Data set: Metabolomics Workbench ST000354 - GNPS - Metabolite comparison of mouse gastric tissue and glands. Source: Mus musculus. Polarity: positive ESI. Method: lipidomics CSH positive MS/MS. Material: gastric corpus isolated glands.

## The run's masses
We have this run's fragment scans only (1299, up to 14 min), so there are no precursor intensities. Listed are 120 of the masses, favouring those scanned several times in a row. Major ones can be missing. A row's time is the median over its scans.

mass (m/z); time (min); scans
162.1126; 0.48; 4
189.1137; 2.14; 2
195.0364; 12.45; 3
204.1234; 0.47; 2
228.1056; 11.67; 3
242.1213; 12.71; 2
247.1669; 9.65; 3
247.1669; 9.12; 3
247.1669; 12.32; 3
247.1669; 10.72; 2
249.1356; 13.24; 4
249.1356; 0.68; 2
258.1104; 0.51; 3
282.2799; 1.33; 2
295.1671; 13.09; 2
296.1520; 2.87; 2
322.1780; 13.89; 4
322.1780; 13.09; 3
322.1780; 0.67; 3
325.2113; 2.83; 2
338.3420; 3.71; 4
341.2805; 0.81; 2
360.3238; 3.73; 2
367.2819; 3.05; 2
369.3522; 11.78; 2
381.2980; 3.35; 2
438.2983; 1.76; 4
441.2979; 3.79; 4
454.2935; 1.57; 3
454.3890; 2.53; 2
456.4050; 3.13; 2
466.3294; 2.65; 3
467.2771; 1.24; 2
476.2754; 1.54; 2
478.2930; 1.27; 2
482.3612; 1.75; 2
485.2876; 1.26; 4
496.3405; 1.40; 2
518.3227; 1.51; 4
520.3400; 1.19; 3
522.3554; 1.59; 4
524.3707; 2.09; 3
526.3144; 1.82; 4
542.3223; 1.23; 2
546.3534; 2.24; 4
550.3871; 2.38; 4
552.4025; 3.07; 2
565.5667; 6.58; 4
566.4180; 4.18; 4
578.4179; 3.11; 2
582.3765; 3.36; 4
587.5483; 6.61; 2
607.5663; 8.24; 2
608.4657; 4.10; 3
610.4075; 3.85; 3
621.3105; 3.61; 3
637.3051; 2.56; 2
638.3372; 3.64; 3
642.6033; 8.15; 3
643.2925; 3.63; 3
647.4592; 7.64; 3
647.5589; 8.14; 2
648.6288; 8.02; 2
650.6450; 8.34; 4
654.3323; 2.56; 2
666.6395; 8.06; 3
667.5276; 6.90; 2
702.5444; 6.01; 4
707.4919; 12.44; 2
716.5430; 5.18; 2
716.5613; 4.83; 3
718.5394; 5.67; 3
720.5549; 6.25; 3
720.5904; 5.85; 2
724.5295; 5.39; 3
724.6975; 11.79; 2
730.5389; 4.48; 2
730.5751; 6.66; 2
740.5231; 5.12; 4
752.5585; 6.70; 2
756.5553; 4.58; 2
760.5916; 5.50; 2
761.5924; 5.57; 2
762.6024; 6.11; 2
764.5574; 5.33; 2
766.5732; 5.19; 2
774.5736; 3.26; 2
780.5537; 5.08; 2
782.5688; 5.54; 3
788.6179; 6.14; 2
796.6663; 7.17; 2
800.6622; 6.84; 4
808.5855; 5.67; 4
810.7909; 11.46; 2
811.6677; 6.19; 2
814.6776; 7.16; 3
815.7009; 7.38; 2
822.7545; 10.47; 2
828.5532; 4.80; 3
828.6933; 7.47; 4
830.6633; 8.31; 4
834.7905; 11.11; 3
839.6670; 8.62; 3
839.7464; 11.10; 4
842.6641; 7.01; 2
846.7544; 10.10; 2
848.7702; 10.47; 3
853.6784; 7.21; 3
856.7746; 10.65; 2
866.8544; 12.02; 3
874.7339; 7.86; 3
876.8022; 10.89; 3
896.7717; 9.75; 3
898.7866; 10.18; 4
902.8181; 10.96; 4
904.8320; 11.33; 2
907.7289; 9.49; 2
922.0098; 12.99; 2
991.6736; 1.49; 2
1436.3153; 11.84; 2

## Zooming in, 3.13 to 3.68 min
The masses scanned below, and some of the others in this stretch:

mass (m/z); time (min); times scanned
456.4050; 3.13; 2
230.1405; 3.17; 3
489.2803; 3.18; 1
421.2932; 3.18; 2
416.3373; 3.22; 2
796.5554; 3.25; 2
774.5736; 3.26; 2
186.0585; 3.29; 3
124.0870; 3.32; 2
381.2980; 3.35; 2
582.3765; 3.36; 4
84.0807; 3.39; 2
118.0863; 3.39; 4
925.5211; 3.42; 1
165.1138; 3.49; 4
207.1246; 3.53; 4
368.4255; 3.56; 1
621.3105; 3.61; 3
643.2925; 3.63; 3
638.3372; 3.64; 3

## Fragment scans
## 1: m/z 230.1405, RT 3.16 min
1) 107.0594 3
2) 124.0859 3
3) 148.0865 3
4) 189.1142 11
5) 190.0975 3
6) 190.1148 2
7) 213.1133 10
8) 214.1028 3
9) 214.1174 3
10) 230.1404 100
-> Ion formula probably C12H16N5+.
Assigned peaks: m/z 107.0594 C6H7N2+ loss of C6H9N3; m/z 124.0859 C6H10N3+ loss of C6H6N2; m/z 148.0865 C8H10N3+ loss of C4H6N2; m/z 189.1142 C10H13N4+ loss of C2H3N; m/z 213.1133 C12H13N4+ loss of NH3; m/z 230.1404 C12H16N5+ (precursor)

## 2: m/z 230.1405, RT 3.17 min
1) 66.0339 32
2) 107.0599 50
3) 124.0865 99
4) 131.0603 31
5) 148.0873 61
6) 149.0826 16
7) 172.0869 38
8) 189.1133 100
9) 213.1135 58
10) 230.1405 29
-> Ion formula probably C12H16N5+.
Assigned peaks: m/z 66.0339 C4H4N+ loss of C8H12N4; m/z 107.0599 C6H7N2+ loss of C6H9N3; m/z 124.0865 C6H10N3+ loss of C6H6N2; m/z 131.0603 C8H7N2+ loss of C4H9N3; m/z 148.0873 C8H10N3+ loss of C4H6N2; m/z 149.0826 C7H9N4+ loss of C5H7N; m/z 172.0869 C10H10N3+ loss of C2H6N2; m/z 189.1133 C10H13N4+ loss of C2H3N; m/z 213.1135 C12H13N4+ loss of NH3; m/z 230.1405 C12H16N5+ (precursor)

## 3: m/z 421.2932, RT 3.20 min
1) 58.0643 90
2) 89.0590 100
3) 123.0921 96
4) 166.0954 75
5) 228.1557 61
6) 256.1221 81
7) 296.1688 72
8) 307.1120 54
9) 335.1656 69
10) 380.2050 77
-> Ion formula probably C23H42NaO5+. Another ion of the same compound would help confirm this. Much of the strong signal is not assigned to this ion.

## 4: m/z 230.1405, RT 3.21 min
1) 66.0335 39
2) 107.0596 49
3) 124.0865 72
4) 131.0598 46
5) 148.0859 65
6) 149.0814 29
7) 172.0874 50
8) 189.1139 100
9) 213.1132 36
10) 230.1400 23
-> Composition C12H16N5+; not identified further. Likely class: Diazines.
Assigned peaks: m/z 66.0335 C4H4N+ loss of C8H12N4; m/z 107.0596 C6H7N2+ loss of C6H9N3; m/z 124.0865 C6H10N3+ loss of C6H6N2; m/z 131.0598 C8H7N2+ loss of C4H9N3; m/z 148.0859 C8H10N3+ loss of C4H6N2; m/z 149.0814 C7H9N4+ loss of C5H7N; m/z 172.0874 C10H10N3+ loss of C2H6N2; m/z 189.1139 C10H13N4+ loss of C2H3N; m/z 213.1132 C12H13N4+ loss of NH3; m/z 230.1400 C12H16N5+ (precursor)

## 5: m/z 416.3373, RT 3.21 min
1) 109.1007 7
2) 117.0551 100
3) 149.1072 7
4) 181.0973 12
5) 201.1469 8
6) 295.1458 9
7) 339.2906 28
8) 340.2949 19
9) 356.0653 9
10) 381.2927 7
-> Ion formula probably C23H46NO5+.
Assigned peaks: m/z 109.1007 C8H13+; m/z 117.0551 C5H9O3+

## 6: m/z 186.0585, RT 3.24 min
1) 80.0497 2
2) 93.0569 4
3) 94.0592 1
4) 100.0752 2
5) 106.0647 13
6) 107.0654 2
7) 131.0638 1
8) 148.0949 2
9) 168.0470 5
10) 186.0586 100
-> Ion C8H12NO2S+, likely [M+H]+ of C8H11NO2S; structure open.
Assigned peaks: m/z 80.0497 C5H6N+ loss of C3H6O2S; m/z 93.0569 C6H7N+•; m/z 100.0752 C5H10NO+ loss of C3H2OS; m/z 106.0647 C7H8N+ loss of CH4O2S; m/z 168.0470 C8H10NOS+ loss of H2O; m/z 186.0586 C8H12NO2S+ (precursor)

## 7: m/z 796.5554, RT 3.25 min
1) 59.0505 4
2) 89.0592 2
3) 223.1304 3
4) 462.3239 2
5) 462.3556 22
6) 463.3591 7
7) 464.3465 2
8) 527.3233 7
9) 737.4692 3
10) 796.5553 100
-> Ion formula probably C42H79NNaO11+.
Assigned peaks: m/z 223.1304 C11H20NaO3+; m/z 462.3556 C26H49NNaO4+; m/z 527.3233 C28H47O9+; m/z 796.5553 C42H79NNaO11+ (precursor)
Structure candidates for C42H79NO11 [M+Na]+, most likely first: 39% Rhizoleucinoside, CCCCCCCC(CC(=O)NC(CO)CC(C)C)OC(=O)CC(CCCCCCC)OC(=O)CC(CCCCCCC)OC1OC(C)C(O)C(O)C1O; 61% none of these

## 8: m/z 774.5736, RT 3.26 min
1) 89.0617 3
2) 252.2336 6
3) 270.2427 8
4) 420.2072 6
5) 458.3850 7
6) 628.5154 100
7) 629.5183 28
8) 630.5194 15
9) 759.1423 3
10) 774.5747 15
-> Tentatively Rhizoleucinoside, CCCCCCCC(CC(=O)NC(CO)CC(C)C)OC(=O)CC(CCCCCCC)OC(=O)CC(CCCCCCC)OC1OC(C)C(O)C(O)C1O or a related isomer (C42H79NO11, [M+H]+). This scan alone may not settle the call.
Assigned peaks: m/z 270.2427 C16H32NO2+; m/z 458.3850 C26H52NO5+; m/z 628.5154 C36H70NO7+ loss of C6H10O4; m/z 630.5194 C40H70O5+•; m/z 774.5747 C42H80NO11+ (precursor)

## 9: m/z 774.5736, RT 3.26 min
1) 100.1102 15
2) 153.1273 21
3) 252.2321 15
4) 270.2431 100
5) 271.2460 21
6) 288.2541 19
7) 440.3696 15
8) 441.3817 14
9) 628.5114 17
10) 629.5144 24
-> Tentatively Rhizoleucinoside, CCCCCCCC(CC(=O)NC(CO)CC(C)C)OC(=O)CC(CCCCCCC)OC(=O)CC(CCCCCCC)OC1OC(C)C(O)C(O)C1O or a related isomer (C42H79NO11, [M+H]+).
Assigned peaks: m/z 153.1273 C10H17O+; m/z 252.2321 C16H30NO+; m/z 270.2431 C16H32NO2+; m/z 288.2541 C16H34NO3+; m/z 629.5144 C40H69O5+

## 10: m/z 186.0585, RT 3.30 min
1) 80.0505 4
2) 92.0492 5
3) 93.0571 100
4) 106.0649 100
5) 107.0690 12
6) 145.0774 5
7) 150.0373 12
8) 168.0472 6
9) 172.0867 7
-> Ion C8H12NO2S+, likely [M+H]+ of C8H11NO2S; structure open.
Assigned peaks: m/z 92.0492 C6H6N+ loss of C2H6O2S; m/z 93.0571 C6H7N+•; m/z 106.0649 C7H8N+ loss of CH4O2S; m/z 150.0373 C8H8NS+ loss of 2 H2O; m/z 168.0472 C8H10NOS+ loss of H2O

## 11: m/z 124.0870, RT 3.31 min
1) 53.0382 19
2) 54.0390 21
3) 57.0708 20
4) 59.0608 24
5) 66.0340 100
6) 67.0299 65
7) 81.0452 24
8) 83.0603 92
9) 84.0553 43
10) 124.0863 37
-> Composition C6H10N3+; not identified further.
Assigned peaks: m/z 53.0382 C4H5+ loss of C2H5N3; m/z 57.0708 C4H9+ loss of C2HN3; m/z 59.0608 C2H7N2+ loss of C4H3N; m/z 66.0340 C4H4N+ loss of C2H6N2; m/z 67.0299 C3H3N2+ loss of C3H7N; m/z 81.0452 C4H5N2+ loss of C2H5N; m/z 83.0603 C4H7N2+ loss of C2H3N; m/z 84.0553 C3H6N3+ loss of C3H4; m/z 124.0863 C6H10N3+ (precursor)

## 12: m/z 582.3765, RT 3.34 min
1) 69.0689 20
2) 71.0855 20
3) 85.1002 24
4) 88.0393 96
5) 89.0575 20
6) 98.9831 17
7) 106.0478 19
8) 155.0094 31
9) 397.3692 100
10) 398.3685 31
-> Ion formula probably C28H57NO9P+. This scan alone may not settle the call.
Assigned peaks: m/z 69.0689 C5H9+; m/z 71.0855 C5H11+; m/z 85.1002 C6H13+; m/z 88.0393 C3H6NO2+; m/z 155.0094 C3H8O5P+

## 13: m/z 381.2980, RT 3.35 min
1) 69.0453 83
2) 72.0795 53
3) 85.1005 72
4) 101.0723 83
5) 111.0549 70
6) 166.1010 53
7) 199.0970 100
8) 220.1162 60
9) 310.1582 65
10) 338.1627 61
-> Low-mass fragments fit 111.0549 C5H7N2O+, 85.1005 C6H13+, 69.0453 C3H5N2+. Formula: undetermined. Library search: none.

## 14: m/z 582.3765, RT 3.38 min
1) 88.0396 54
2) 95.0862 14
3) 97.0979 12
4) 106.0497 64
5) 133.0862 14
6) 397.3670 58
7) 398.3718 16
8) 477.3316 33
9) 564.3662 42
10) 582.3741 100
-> Likely the lipid LPS 22:0 (C28H56NO9P, [M+H]+).
Assigned peaks: m/z 88.0396 C3H6NO2+; m/z 95.0862 C7H11+; m/z 106.0497 C3H8NO3+; m/z 133.0862 C6H13O3+; m/z 397.3670 C25H49O3+ loss of C3H8NO6P; m/z 564.3662 C28H55NO8P+ loss of H2O; m/z 582.3741 C28H57NO9P+ (precursor)

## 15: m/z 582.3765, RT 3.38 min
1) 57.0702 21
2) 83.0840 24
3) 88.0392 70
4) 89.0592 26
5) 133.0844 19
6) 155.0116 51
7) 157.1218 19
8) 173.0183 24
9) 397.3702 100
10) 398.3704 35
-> Ion formula probably C28H57NO9P+. This scan alone may not settle the call.

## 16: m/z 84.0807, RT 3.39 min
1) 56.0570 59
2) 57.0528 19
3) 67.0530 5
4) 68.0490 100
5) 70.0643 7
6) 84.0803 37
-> Ion C5H10N+, likely [M+H]+ of C5H9N; structure open. This scan alone may not settle the call.
Assigned peaks: m/z 68.0490 C4H6N+ loss of CH4; m/z 70.0643 C4H8N+ loss of CH2; m/z 84.0803 C5H10N+ (precursor)
Structure candidates for C5H9N [M+H]+, most likely first: 22% Pivalonitrile, CC(C)(C)C#N; 78% none of these

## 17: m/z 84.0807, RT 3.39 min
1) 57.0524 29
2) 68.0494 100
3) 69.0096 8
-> Ion C5H10N+, likely [M+H]+ of C5H9N; structure open.
Assigned peaks: m/z 68.0494 C4H6N+ loss of CH4
Structure candidates for C5H9N [M+H]+, most likely first: 24% Pivalonitrile, CC(C)(C)C#N; 76% none of these

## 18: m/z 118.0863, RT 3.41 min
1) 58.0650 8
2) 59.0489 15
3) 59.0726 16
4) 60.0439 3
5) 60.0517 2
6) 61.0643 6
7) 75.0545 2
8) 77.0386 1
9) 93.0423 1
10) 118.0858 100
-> Composition C5H12NO2+; not identified further.
Assigned peaks: m/z 58.0650 C3H8N+ loss of C2H4O2; m/z 59.0489 C3H7O+ loss of C2H5NO; m/z 60.0439 C2H6NO+ loss of C3H6O; m/z 61.0643 C3H9O+ loss of C2H3NO; m/z 118.0858 C5H12NO2+ (precursor)
Structure candidates for C5H12NO2 [M]+, most likely first: 25% methoxycarbonyl(trimethyl)azanium, COC(=O)[N+](C)(C)C; 4% C[N+](C)(C)COC=O (in silico); 71% none of these

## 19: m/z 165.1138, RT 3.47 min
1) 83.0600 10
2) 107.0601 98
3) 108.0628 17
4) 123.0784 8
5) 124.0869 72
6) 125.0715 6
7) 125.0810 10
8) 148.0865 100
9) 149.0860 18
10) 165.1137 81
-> Composition C8H13N4+; not identified further.
Assigned peaks: m/z 83.0600 C4H7N2+ loss of C4H6N2; m/z 107.0601 C6H7N2+ loss of C2H6N2; m/z 124.0869 C6H10N3+ loss of C2H3N; m/z 148.0865 C8H10N3+ loss of NH3; m/z 165.1137 C8H13N4+ (precursor)

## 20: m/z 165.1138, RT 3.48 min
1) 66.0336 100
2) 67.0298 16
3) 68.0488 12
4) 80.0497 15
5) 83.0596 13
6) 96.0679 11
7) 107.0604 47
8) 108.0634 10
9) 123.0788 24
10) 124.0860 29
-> Ion C8H13N4+, likely [M+H]+ of C8H12N4; structure open.
Assigned peaks: m/z 66.0336 C4H4N+ loss of C4H9N3; m/z 67.0298 C3H3N2+ loss of C5H10N2; m/z 68.0488 C4H6N+ loss of C4H7N3; m/z 80.0497 C5H6N+ loss of C3H7N3; m/z 83.0596 C4H7N2+ loss of C4H6N2; m/z 107.0604 C6H7N2+ loss of C2H6N2; m/z 123.0788 C6H9N3+•; m/z 124.0860 C6H10N3+ loss of C2H3N

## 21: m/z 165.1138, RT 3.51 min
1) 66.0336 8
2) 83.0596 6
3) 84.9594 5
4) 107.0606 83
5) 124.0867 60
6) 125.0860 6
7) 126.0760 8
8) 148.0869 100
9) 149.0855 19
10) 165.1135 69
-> Composition C8H13N4+; not identified further.
Assigned peaks: m/z 66.0336 C4H4N+ loss of C4H9N3; m/z 83.0596 C4H7N2+ loss of C4H6N2; m/z 107.0606 C6H7N2+ loss of C2H6N2; m/z 124.0867 C6H10N3+ loss of C2H3N; m/z 148.0869 C8H10N3+ loss of NH3; m/z 165.1135 C8H13N4+ (precursor)

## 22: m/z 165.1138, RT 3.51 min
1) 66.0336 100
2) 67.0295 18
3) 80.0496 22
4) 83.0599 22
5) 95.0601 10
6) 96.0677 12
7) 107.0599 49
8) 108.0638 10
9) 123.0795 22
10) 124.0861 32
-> Composition C8H13N4+; not identified further.
Assigned peaks: m/z 66.0336 C4H4N+ loss of C4H9N3; m/z 67.0295 C3H3N2+ loss of C5H10N2; m/z 80.0496 C5H6N+ loss of C3H7N3; m/z 83.0599 C4H7N2+ loss of C4H6N2; m/z 95.0601 C5H7N2+ loss of C3H6N2; m/z 107.0599 C6H7N2+ loss of C2H6N2; m/z 123.0795 C6H9N3+•; m/z 124.0861 C6H10N3+ loss of C2H3N

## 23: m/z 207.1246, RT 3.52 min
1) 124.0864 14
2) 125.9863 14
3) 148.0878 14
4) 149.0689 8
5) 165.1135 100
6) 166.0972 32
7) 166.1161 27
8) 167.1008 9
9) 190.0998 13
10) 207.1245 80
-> Composition C10H15N4O+; not identified further.
Assigned peaks: m/z 124.0864 C6H10N3+ loss of C4H5NO; m/z 165.1135 C8H13N4+ loss of C2H2O; m/z 166.0972 C8H12N3O+ loss of C2H3N; m/z 207.1245 C10H15N4O+ (precursor)

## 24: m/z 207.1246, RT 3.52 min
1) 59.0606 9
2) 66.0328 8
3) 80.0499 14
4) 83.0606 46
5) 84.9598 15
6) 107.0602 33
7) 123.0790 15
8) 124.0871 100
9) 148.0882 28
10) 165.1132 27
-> Composition C10H15N4O+; not identified further.
Assigned peaks: m/z 59.0606 C2H7N2+ loss of C8H8N2O; m/z 66.0328 C4H4N+ loss of C6H11N3O; m/z 80.0499 C5H6N+ loss of C5H9N3O; m/z 83.0606 C4H7N2+ loss of C6H8N2O; m/z 107.0602 C6H7N2+ loss of C4H8N2O; m/z 123.0790 C6H9N3+•; m/z 124.0871 C6H10N3+ loss of C4H5NO; m/z 165.1132 C8H13N4+ loss of C2H2O

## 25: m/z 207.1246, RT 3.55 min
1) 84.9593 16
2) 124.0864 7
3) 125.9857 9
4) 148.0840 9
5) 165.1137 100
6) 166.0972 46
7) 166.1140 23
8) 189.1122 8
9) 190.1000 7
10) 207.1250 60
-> Ion formula probably C10H15N4O+. This scan alone may not settle the call.
Assigned peaks: m/z 124.0864 C6H10N3+ loss of C4H5NO; m/z 165.1137 C8H13N4+ loss of C2H2O; m/z 166.0972 C8H12N3O+ loss of C2H3N; m/z 207.1250 C10H15N4O+ (precursor)

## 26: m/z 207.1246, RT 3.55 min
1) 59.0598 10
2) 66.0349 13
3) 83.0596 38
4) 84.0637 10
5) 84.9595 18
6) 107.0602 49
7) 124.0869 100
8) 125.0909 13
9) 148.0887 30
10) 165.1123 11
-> Ion C10H15N4O+, likely [M+H]+ of C10H14N4O; structure open.
Assigned peaks: m/z 59.0598 C2H7N2+ loss of C8H8N2O; m/z 83.0596 C4H7N2+ loss of C6H8N2O; m/z 107.0602 C6H7N2+ loss of C4H8N2O; m/z 124.0869 C6H10N3+ loss of C4H5NO

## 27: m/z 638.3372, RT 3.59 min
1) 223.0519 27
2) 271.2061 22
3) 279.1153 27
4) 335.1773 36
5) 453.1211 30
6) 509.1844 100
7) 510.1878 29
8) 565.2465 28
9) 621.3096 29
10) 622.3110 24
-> Ion formula probably C33H54NO7P2+.
Assigned peaks: m/z 223.0519 C11H12O3P+; m/z 271.2061 C19H27O+; m/z 279.1153 C15H20O3P+; m/z 335.1773 C19H28O3P+; m/z 453.1211 C21H27O7P2+ loss of C12H27N; m/z 509.1844 C25H35O7P2+ loss of C8H19N; m/z 565.2465 C29H43O7P2+ loss of C4H11N; m/z 621.3096 C33H51O7P2+ loss of NH3
Structure candidates for C33H50O7P2 [M+NH4]+, most likely first: 12% CC(C)(C)c1ccc(OP2OCC3(CO2)COP(=O)(Oc2ccc(C(C)(C)C)cc2C(C)(C)C)OC3)c(C(C)(C)C)c1; 88% none of these

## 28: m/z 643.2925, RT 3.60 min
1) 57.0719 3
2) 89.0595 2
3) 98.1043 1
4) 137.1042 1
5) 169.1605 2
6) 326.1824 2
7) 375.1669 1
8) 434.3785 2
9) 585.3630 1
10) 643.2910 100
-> Composition C33H50NaO7P2+; not identified further. Another ion of the same compound would help confirm this.

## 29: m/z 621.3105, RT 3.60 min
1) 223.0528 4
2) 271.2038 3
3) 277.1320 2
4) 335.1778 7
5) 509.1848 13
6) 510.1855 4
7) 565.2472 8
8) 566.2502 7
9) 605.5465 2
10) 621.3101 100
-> Ion C33H51O7P2+, likely [M+H]+ of C33H50O7P2; structure open. This scan alone may not settle the call.
Assigned peaks: m/z 277.1320 C9H27O5P2+; m/z 335.1778 C19H28O3P+; m/z 509.1848 C25H35O7P2+ loss of C8H16; m/z 565.2472 C29H43O7P2+ loss of C4H8; m/z 621.3101 C33H51O7P2+ (precursor)

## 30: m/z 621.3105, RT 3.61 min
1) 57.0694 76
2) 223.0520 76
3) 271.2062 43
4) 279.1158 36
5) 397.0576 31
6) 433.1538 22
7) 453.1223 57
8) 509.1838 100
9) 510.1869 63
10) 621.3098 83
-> Ion C33H51O7P2+, likely [M+H]+ of C33H50O7P2; structure open.
Assigned peaks: m/z 57.0694 C4H9+; m/z 223.0520 C11H12O3P+; m/z 271.2062 C19H27O+; m/z 279.1158 C22H15+; m/z 433.1538 C19H31O7P2+ loss of C14H20; m/z 453.1223 C21H27O7P2+ loss of C12H24; m/z 509.1838 C25H35O7P2+ loss of C8H16; m/z 621.3098 C33H51O7P2+ (precursor)

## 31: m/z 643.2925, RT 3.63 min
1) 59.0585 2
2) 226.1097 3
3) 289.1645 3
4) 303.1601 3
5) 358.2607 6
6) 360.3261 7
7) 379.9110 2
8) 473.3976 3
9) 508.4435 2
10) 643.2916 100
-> Appears at about the same time as scan 29, and together they fit one molecule, C33H50O7P2, as [M+H]+ there and [M+Na]+ here. The ion is then C33H50NaO7P2+.

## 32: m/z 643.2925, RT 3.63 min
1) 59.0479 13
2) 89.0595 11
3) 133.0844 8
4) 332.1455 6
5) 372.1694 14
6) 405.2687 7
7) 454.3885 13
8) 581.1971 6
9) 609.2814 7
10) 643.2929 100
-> Comes out with scan 29, and together they fit one molecule, C33H50O7P2, as [M+H]+ there and [M+Na]+ here. That would make the ion C33H50NaO7P2+.

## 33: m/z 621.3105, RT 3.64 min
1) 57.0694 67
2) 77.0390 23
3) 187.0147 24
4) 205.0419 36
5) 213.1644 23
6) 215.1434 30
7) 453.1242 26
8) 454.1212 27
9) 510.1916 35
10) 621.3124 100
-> Ion C33H51O7P2+, likely [M+H]+ of C33H50O7P2; structure open. This scan alone may not settle the call.
Assigned peaks: m/z 57.0694 C4H9+; m/z 77.0390 C6H5+; m/z 187.0147 C7H8O4P+; m/z 213.1644 C16H21+; m/z 215.1434 C15H19O+; m/z 453.1242 C21H27O7P2+ loss of C12H24; m/z 510.1916 C25H36O7P2+•; m/z 621.3124 C33H51O7P2+ (precursor)

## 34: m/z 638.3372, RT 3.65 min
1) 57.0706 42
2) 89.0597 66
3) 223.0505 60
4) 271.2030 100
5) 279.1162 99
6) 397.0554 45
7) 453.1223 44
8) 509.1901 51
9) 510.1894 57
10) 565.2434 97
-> Comes out with scan 29, and the two masses fit one molecule, C33H50O7P2, as [M+H]+ there and [M+NH4]+ here. So this ion is probably C33H54NO7P2+.

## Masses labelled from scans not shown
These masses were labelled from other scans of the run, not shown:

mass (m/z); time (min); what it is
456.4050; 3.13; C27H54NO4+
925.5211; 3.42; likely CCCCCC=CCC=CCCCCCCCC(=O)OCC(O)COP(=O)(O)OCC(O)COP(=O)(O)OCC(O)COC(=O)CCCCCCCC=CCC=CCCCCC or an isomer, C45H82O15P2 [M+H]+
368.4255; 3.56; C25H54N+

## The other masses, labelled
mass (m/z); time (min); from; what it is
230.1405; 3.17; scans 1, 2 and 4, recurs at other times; tentatively C12H16N5+ (perhaps background, or a peak's tail)
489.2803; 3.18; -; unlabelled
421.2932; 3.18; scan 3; tentatively C23H42NaO5+ (the spectrum may be mixed)
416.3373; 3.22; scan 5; tentatively C23H46NO5+
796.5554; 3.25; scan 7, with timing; probably [M+Na]+ of the molecule that gives 774.5736 (tentatively Rhizoleucinoside or an isomer)
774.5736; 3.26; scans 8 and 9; tentatively Rhizoleucinoside or an isomer, C42H79NO11 [M+H]+
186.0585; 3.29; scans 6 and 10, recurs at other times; probably C8H11NO2S [M+H]+ (perhaps background, or a peak's tail)
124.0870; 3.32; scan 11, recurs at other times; C6H10N3+ (perhaps background, or a peak's tail)
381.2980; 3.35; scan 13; unlabelled
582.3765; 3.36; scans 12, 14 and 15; likely LPS 22:0, C28H56NO9P [M+H]+
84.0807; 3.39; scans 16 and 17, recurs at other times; probably C5H9N [M+H]+ (perhaps background, or a peak's tail)
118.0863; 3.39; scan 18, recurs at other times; C5H12NO2+ (perhaps background, or a peak's tail)
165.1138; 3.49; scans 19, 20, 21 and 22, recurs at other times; probably C8H12N4 [M+H]+ (perhaps background, or a peak's tail)
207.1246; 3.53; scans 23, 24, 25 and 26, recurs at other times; probably C10H14N4O [M+H]+ (perhaps background, or a peak's tail)
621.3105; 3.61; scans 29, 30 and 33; probably C33H50O7P2 [M+H]+
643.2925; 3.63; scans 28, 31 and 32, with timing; probably [M+Na]+ of the molecule that gives 621.3105 (C33H50O7P2)
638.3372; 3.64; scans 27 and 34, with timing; probably [M+NH4]+ of the molecule that gives 621.3105 (C33H50O7P2)

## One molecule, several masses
- At 3.26 min, 2 masses probably come from one molecule, tentatively Rhizoleucinoside or an isomer (C42H79NO11): 774.5736 [M+H]+ and 796.5554 [M+Na]+.
- At 3.61 min, 3 masses probably come from one molecule, C33H50O7P2: 621.3105 [M+H]+, 643.2925 [M+Na]+ and 638.3372 [M+NH4]+.